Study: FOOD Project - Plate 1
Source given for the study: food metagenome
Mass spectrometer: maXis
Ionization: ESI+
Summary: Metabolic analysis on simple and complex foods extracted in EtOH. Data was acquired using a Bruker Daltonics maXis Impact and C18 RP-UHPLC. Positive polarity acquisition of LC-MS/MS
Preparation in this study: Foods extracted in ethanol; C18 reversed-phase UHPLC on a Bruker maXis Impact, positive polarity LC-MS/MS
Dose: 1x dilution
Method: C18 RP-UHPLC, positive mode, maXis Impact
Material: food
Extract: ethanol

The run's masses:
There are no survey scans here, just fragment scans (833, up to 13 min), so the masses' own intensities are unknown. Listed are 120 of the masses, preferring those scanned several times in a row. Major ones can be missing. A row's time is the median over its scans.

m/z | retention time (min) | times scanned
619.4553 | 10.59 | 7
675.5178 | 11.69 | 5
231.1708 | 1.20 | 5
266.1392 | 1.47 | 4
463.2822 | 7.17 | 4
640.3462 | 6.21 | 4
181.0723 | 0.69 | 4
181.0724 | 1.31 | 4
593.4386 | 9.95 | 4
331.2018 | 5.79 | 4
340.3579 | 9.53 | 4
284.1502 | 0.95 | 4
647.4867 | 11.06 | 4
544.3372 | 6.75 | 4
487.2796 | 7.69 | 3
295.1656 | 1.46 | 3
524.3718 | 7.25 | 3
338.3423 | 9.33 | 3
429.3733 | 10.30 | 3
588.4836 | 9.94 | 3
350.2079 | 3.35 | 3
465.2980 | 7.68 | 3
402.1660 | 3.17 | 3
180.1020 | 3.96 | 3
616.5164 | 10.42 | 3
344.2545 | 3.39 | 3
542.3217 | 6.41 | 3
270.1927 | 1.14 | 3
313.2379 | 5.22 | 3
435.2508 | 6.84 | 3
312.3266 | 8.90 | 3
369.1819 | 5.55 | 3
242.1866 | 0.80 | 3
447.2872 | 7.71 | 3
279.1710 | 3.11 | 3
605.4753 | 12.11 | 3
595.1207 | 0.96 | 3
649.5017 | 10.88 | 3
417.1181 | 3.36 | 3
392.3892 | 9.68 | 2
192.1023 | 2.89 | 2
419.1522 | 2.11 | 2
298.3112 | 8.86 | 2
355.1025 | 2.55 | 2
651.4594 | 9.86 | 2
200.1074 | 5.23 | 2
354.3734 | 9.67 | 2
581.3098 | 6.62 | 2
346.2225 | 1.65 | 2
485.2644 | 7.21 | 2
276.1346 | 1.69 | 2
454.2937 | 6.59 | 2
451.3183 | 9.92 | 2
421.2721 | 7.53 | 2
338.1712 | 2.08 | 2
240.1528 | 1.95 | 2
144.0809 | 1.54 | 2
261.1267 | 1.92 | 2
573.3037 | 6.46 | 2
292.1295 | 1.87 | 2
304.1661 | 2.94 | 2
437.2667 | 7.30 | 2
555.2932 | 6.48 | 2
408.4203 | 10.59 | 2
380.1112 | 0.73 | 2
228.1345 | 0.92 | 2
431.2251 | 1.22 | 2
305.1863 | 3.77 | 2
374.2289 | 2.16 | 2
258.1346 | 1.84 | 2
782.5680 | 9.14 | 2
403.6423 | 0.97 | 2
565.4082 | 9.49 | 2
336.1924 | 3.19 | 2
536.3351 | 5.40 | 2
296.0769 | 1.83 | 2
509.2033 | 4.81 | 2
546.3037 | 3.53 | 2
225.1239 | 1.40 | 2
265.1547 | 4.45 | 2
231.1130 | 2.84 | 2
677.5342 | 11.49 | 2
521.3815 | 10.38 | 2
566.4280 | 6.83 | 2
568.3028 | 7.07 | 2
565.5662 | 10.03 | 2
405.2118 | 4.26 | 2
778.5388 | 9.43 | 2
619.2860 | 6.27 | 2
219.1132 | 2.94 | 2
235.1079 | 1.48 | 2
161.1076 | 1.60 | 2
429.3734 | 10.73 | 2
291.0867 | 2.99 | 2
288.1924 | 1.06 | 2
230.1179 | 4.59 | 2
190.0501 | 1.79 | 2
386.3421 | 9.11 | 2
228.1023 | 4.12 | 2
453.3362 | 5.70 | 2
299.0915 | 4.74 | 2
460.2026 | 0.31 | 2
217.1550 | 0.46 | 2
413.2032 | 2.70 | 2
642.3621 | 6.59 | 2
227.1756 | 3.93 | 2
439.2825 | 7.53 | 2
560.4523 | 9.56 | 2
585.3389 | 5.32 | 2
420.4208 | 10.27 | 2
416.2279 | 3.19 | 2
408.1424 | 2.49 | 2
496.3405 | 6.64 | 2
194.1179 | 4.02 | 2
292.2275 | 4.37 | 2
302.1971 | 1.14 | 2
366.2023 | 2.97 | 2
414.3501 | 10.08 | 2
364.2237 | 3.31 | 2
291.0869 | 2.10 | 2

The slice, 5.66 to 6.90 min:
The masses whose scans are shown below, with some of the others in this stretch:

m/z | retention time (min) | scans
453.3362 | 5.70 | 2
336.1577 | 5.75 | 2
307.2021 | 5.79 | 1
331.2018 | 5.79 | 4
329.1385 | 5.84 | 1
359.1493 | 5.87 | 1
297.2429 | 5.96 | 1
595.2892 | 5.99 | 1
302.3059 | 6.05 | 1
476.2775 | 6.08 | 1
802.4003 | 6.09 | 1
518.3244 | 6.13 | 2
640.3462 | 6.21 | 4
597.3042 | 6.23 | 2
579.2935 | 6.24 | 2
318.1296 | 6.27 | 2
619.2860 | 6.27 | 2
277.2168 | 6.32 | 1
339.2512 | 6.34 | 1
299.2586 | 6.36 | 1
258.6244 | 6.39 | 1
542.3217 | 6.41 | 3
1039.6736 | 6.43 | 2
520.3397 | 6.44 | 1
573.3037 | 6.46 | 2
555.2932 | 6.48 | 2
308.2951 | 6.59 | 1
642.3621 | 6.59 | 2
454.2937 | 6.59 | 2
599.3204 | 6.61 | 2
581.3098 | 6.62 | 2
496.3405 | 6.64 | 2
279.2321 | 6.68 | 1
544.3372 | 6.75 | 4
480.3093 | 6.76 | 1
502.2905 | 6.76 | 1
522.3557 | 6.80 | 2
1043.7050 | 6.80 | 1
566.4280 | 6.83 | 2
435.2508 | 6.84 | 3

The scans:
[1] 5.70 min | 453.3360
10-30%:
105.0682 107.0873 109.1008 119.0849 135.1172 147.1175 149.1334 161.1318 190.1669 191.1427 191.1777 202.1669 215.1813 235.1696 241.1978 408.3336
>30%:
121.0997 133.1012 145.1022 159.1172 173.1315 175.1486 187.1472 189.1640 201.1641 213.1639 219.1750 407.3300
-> Composition C30H45O3+; not identified further. Class: Prenol lipids.
Assigned peaks:
109.1008 = C8H13+
119.0849 = C9H11+
133.1012 = C10H13+
135.1172 = C10H15+
145.1022 = C11H13+
147.1175 = C11H15+
149.1334 = C11H17+
159.1172 = C12H15+
161.1318 = C12H17+
175.1486 = C13H19+
189.1640 = C14H21+
191.1427 = C13H19O+
201.1641 = C15H21+
213.1639 = C16H21+
219.1750 = C15H23O+
235.1696 = C15H23O2+
407.3300 = C29H43O+ (loss of CH2O2)

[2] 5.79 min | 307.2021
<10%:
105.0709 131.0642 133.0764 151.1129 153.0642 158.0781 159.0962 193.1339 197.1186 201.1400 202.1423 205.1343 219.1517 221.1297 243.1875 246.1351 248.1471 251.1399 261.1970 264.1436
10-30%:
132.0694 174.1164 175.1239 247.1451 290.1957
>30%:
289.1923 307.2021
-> C17H27N2O3+; most likely C17H26N2O3 as [M+H]+. No structure assigned.
Assigned peaks:
105.0709 = C8H9+
133.0764 = C8H9N2+
175.1239 = C11H15N2+
193.1339 = C11H17N2O+
205.1343 = C12H17N2O+
247.1451 = C14H19N2O2+ (loss of C3H8O)
251.1399 = C13H19N2O3+ (loss of C4H8)
261.1970 = C16H25N2O+ (loss of CH2O2)
289.1923 = C17H25N2O2+ (loss of H2O)
307.2021 = C17H27N2O3+ precursor

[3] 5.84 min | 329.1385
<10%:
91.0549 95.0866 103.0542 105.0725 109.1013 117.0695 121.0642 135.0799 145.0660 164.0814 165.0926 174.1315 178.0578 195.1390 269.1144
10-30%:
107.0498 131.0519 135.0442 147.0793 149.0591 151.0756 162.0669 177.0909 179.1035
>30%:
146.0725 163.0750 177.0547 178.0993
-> Composition C19H21O5+; not identified further.
Assigned peaks:
91.0549 = C7H7+
103.0542 = C8H7+
107.0498 = C7H7O+
109.1013 = C8H13+
121.0642 = C8H9O+
135.0442 = C8H7O2+
135.0799 = C9H11O+
146.0725 = C10H10O+•
149.0591 = C9H9O2+
151.0756 = C9H11O2+
162.0669 = C10H10O2+•
163.0750 = C10H11O2+
177.0547 = C10H9O3+
177.0909 = C11H13O2+
178.0993 = C11H14O2+•
Candidates, with the chance of each:
Kadsurenin M, COc1ccc(C2Oc3c(OC)cc(C=O)cc3C2C)cc1OC as [M+H]+ (0.05)
COc1ccc(C2Oc3cc(C(C)=O)ccc3OC2C)cc1OC as [M+H]+ (in silico) (0.04)
COc1ccc(C(O)C(C)Oc2ccc(C=O)cc2OC)cc1OC as [M+H-H2O]+ (in silico) (0.03)
not listed (0.88)

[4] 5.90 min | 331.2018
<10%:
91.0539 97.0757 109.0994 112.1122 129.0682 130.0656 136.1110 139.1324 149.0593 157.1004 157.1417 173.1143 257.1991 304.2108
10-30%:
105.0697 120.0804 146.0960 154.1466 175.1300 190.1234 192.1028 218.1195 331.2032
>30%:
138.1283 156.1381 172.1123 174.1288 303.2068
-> Tentative composition C19H27N2O3+.
Assigned peaks:
91.0539 = C7H7+
97.0757 = C5H9N2+
105.0697 = C8H9+
112.1122 = C7H14N+
120.0804 = C8H10N+
130.0656 = C9H8N+
138.1283 = C9H16N+
146.0960 = C10H12N+
149.0593 = C9H9O2+
156.1381 = C9H18NO+
157.1004 = C12H13+
172.1123 = C12H14N+
174.1288 = C12H16N+
190.1234 = C12H16NO+
192.1028 = C11H14NO2+
303.2068 = C18H27N2O2+ (loss of CO)
331.2032 = C19H27N2O3+ precursor

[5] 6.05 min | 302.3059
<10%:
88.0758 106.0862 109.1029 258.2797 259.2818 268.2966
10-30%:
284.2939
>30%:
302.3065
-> Composition C18H40NO2+; not identified further.
Assigned peaks:
258.2797 = C16H36NO+ (loss of C2H4O)
284.2939 = C18H38NO+ (loss of H2O)
302.3065 = C18H40NO2+ precursor

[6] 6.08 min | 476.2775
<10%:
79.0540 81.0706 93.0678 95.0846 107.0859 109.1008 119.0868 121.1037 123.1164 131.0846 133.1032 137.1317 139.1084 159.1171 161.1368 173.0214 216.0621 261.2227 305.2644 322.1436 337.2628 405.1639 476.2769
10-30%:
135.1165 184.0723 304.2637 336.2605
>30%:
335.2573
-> Composition C23H43NO7P+; not identified further. Class: Glycerophospholipids.
Assigned peaks:
79.0540 = C6H7+
107.0859 = C8H11+
109.1008 = C8H13+
135.1165 = C10H15+
159.1171 = C12H15+
304.2637 = C20H34NO+
335.2573 = C21H35O3+
476.2769 = C23H43NO7P+ precursor

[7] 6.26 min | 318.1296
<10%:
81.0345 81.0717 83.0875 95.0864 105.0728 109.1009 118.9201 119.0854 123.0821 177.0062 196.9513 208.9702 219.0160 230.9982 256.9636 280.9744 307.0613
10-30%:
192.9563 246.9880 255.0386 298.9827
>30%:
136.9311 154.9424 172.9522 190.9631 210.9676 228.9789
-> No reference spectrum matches. No confident formula. Low-mass fragments fit 119.0854 C9H11+, 109.1009 C8H13+.

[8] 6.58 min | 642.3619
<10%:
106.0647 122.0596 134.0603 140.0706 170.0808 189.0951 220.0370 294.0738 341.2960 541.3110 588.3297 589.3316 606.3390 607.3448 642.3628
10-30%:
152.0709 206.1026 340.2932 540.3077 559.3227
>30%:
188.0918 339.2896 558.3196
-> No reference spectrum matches. No confident formula. Low-mass fragments fit 152.0709 C8H10NO2+, 140.0706 C7H10NO2+.

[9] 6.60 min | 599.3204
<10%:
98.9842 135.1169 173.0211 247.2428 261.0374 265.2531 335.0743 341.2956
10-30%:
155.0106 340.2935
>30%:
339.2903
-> C27H52O12P+; most likely C27H51O12P as [M+H]+. No structure assigned. Class: Glycerophospholipids.
Assigned peaks:
98.9842 = H4O4P+
155.0106 = C3H8O5P+
265.2531 = C18H33O+
339.2903 = C21H39O3+

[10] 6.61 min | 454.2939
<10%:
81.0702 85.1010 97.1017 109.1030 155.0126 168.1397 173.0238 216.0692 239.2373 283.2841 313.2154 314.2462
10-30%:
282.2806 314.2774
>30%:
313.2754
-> Level 3: LPE 16:0 | C21H44NO7P | [M+H]+.
Assigned peaks:
313.2154 = C14H34O5P+

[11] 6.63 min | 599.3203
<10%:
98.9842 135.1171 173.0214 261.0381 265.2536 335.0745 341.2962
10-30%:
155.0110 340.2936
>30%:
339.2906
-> C27H52O12P+; most likely C27H51O12P as [M+H]+. No structure assigned. Class: Glycerophospholipids.
Assigned peaks:
98.9842 = H4O4P+
155.0110 = C3H8O5P+
265.2536 = C18H33O+
339.2906 = C21H39O3+

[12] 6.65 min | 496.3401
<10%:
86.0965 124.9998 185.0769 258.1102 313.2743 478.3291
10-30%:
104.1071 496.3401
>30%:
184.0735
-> LPC 16:0, C24H50NO7P, [M+H]+; lysophosphatidylcholine by its class-specific fragments.
Assigned peaks:
86.0965 = C5H12N+
104.1071 = C5H14NO+
124.9998 = C2H6O4P+
184.0735 = C5H15NO4P+
313.2743 = C19H37O3+
496.3401 = C24H51NO7P+ precursor

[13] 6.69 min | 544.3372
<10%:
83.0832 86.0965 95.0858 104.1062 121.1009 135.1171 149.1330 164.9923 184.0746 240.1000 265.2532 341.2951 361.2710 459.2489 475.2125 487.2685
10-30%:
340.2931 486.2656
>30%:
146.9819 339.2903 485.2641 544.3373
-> C26H52NNaO7P+; most likely C26H52NO7P as [M+Na]+. No structure assigned. Class: Glycerophospholipids.
Assigned peaks:
86.0965 = C5H12N+
146.9819 = C2H5NaO4P+
164.9923 = C2H7NaO5P+
339.2903 = C21H39O3+
485.2641 = C23H43NaO7P+ (loss of C3H9N)
544.3373 = C26H52NNaO7P+ precursor

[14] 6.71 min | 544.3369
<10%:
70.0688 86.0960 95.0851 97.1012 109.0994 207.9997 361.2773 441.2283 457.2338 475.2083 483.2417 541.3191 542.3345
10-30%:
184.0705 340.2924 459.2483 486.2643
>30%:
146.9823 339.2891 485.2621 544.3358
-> C26H52NNaO7P+; most likely C26H52NO7P as [M+Na]+. No structure assigned. Class: Glycerophospholipids.
Assigned peaks:
86.0960 = C5H12N+
95.0851 = C7H11+
97.1012 = C7H13+
146.9823 = C2H5NaO4P+
339.2891 = C21H39O3+
457.2338 = C21H39NaO7P+ (loss of C5H13N)
459.2483 = C21H41NaO7P+ (loss of C5H11N)
544.3358 = C26H52NNaO7P+ precursor

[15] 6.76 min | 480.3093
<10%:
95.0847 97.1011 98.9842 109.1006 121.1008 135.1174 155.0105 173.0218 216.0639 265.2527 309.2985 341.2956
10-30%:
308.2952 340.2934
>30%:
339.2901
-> Lipid: LPE 18:1 (C23H46NO7P, [M+H]+). Double-bond position and branching are not determined.
Assigned peaks:
155.0105 = C3H8O5P+
308.2952 = C20H38NO+
339.2901 = C21H39O3+

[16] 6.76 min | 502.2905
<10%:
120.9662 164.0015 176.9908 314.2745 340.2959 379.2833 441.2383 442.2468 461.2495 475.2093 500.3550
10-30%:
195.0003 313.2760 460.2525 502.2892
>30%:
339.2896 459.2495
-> Comes out with scan 15, and together they fit one molecule, C23H46NO7P, as [M+H]+ there and [M+Na]+ here. [M+Na]+ of LPE 18:1, C23H46NO7P; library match, given at the level the spectrum supports. (lysophosphatidylethanolamine).
Assigned peaks:
339.2896 = C21H39O3+
379.2833 = C21H40NaO4+
441.2383 = C21H39NaO6P+ (loss of C2H7NO)
459.2495 = C21H41NaO7P+ (loss of C2H5N)
502.2892 = C23H46NNaO7P+ precursor

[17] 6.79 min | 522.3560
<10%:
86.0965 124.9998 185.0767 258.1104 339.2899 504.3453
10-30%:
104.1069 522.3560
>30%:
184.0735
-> Comes out with scan 13, and together they fit one molecule, C26H52NO7P, as [M+Na]+ there and [M+H]+ here. Fragments are those of a lysophosphatidylcholine. Mass fits LPC 18:1, C26H52NO7P, as [M+H]+.
Assigned peaks:
86.0965 = C5H12N+
104.1069 = C5H14NO+
124.9998 = C2H6O4P+
184.0735 = C5H15NO4P+
339.2899 = C21H39O3+
504.3453 = C26H51NO6P+ (loss of H2O)
522.3560 = C26H53NO7P+ precursor

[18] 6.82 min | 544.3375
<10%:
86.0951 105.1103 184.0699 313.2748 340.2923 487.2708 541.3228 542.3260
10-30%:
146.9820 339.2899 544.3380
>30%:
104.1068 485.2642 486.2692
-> Elutes with scan 17, and the two masses fit one molecule, C26H52NO7P, as [M+H]+ there and [M+Na]+ here. So this ion is probably C26H52NNaO7P+.
Assigned peaks:
104.1068 = C5H14NO+
146.9820 = C2H5NaO4P+
339.2899 = C21H39O3+
485.2642 = C23H43NaO7P+ (loss of C3H9N)
544.3380 = C26H52NNaO7P+ precursor

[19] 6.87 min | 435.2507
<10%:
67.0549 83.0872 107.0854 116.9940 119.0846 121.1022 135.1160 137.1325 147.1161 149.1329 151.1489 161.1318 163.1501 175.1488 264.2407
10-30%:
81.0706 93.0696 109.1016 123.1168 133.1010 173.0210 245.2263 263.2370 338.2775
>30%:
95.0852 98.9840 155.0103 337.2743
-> C21H40O7P+; most likely C21H39O7P as [M+H]+. No structure assigned. Class: Glycerophospholipids.
Assigned peaks:
67.0549 = C5H7+
81.0706 = C6H9+
93.0696 = C7H9+
95.0852 = C7H11+
98.9840 = H4O4P+
107.0854 = C8H11+
109.1016 = C8H13+
121.1022 = C9H13+
123.1168 = C9H15+
133.1010 = C10H13+
135.1160 = C10H15+
137.1325 = C10H17+
147.1161 = C11H15+
149.1329 = C11H17+
151.1489 = C11H19+
155.0103 = C3H8O5P+
161.1318 = C12H17+
173.0210 = C3H10O6P+
175.1488 = C13H19+
245.2263 = C18H29+
263.2370 = C18H31O+
337.2743 = C21H37O3+ (loss of H3PO4)

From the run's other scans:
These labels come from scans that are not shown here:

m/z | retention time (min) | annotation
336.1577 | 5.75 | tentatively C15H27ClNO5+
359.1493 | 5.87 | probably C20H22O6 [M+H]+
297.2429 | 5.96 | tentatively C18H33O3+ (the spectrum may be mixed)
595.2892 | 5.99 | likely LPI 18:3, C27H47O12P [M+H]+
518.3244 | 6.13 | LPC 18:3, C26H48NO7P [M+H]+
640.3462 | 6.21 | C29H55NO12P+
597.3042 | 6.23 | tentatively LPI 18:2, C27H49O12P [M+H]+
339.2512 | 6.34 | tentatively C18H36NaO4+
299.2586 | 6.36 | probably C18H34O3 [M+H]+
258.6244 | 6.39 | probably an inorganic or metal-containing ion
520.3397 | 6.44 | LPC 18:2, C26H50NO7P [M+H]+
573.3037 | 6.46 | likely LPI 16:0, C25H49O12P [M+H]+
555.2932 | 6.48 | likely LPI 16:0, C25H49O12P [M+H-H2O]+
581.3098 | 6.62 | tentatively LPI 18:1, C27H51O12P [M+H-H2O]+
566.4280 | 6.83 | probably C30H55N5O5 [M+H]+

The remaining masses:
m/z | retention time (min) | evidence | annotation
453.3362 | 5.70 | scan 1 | C30H45O3+
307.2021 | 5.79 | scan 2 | probably C17H26N2O3 [M+H]+
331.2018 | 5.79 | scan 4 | tentatively C19H27N2O3+
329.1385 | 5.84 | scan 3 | C19H21O5+
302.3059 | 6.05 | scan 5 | C18H40NO2+
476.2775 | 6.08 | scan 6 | C23H43NO7P+
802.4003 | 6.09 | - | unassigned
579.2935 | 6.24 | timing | probably [M+H-H2O]+ of the molecule that gives 597.3042 (tentatively LPI 18:2)
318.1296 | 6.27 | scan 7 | unassigned
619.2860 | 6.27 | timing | probably [M+Na]+ of the molecule that gives 597.3042 (tentatively LPI 18:2)
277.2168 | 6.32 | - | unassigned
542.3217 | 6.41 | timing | probably [M+Na]+ of the molecule that gives 520.3397 (LPC 18:2)
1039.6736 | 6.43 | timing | probably [2M+H]+ of the molecule that gives 520.3397 (LPC 18:2)
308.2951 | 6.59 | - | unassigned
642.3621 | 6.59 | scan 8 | unassigned
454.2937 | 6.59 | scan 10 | LPE 16:0, C21H44NO7P [M+H]+
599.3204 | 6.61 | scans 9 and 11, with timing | probably [M+H]+ of the molecule that gives 581.3098 (tentatively LPI 18:1)
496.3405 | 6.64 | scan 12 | LPC 16:0, C24H50NO7P [M+H]+
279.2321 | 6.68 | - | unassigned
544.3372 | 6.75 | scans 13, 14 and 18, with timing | probably [M+Na]+ of the molecule that gives 522.3557 (LPC 18:1)
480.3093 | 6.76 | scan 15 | LPE 18:1, C23H46NO7P [M+H]+
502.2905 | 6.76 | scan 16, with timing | probably [M+Na]+ of the molecule that gives 480.3093 (LPE 18:1)
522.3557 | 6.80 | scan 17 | LPC 18:1, C26H52NO7P [M+H]+
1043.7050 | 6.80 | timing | probably [2M+H]+ of the molecule that gives 522.3557 (LPC 18:1)
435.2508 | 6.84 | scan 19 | probably C21H39O7P [M+H]+

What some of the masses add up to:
- At 6.23 min, 3 masses probably come from one molecule, tentatively LPI 18:2 (C27H49O12P): 597.3042 [M+H]+, 619.2860 [M+Na]+ and 579.2935 [M+H-H2O]+.
- At 6.44 min, 3 masses probably come from one molecule, LPC 18:2 (C26H50NO7P): 520.3397 [M+H]+, 542.3217 [M+Na]+ and 1039.6736 [2M+H]+.
- At 6.62 min, 2 masses probably come from one molecule, tentatively LPI 18:1 (C27H51O12P): 581.3098 [M+H-H2O]+ and 599.3204 [M+H]+.
- At 6.76 min, 2 masses probably come from one molecule, LPE 18:1 (C23H46NO7P): 480.3093 [M+H]+ and 502.2905 [M+Na]+.
- At 6.80 min, 3 masses probably come from one molecule, LPC 18:1 (C26H52NO7P): 522.3557 [M+H]+, 544.3372 [M+Na]+ and 1043.7050 [2M+H]+.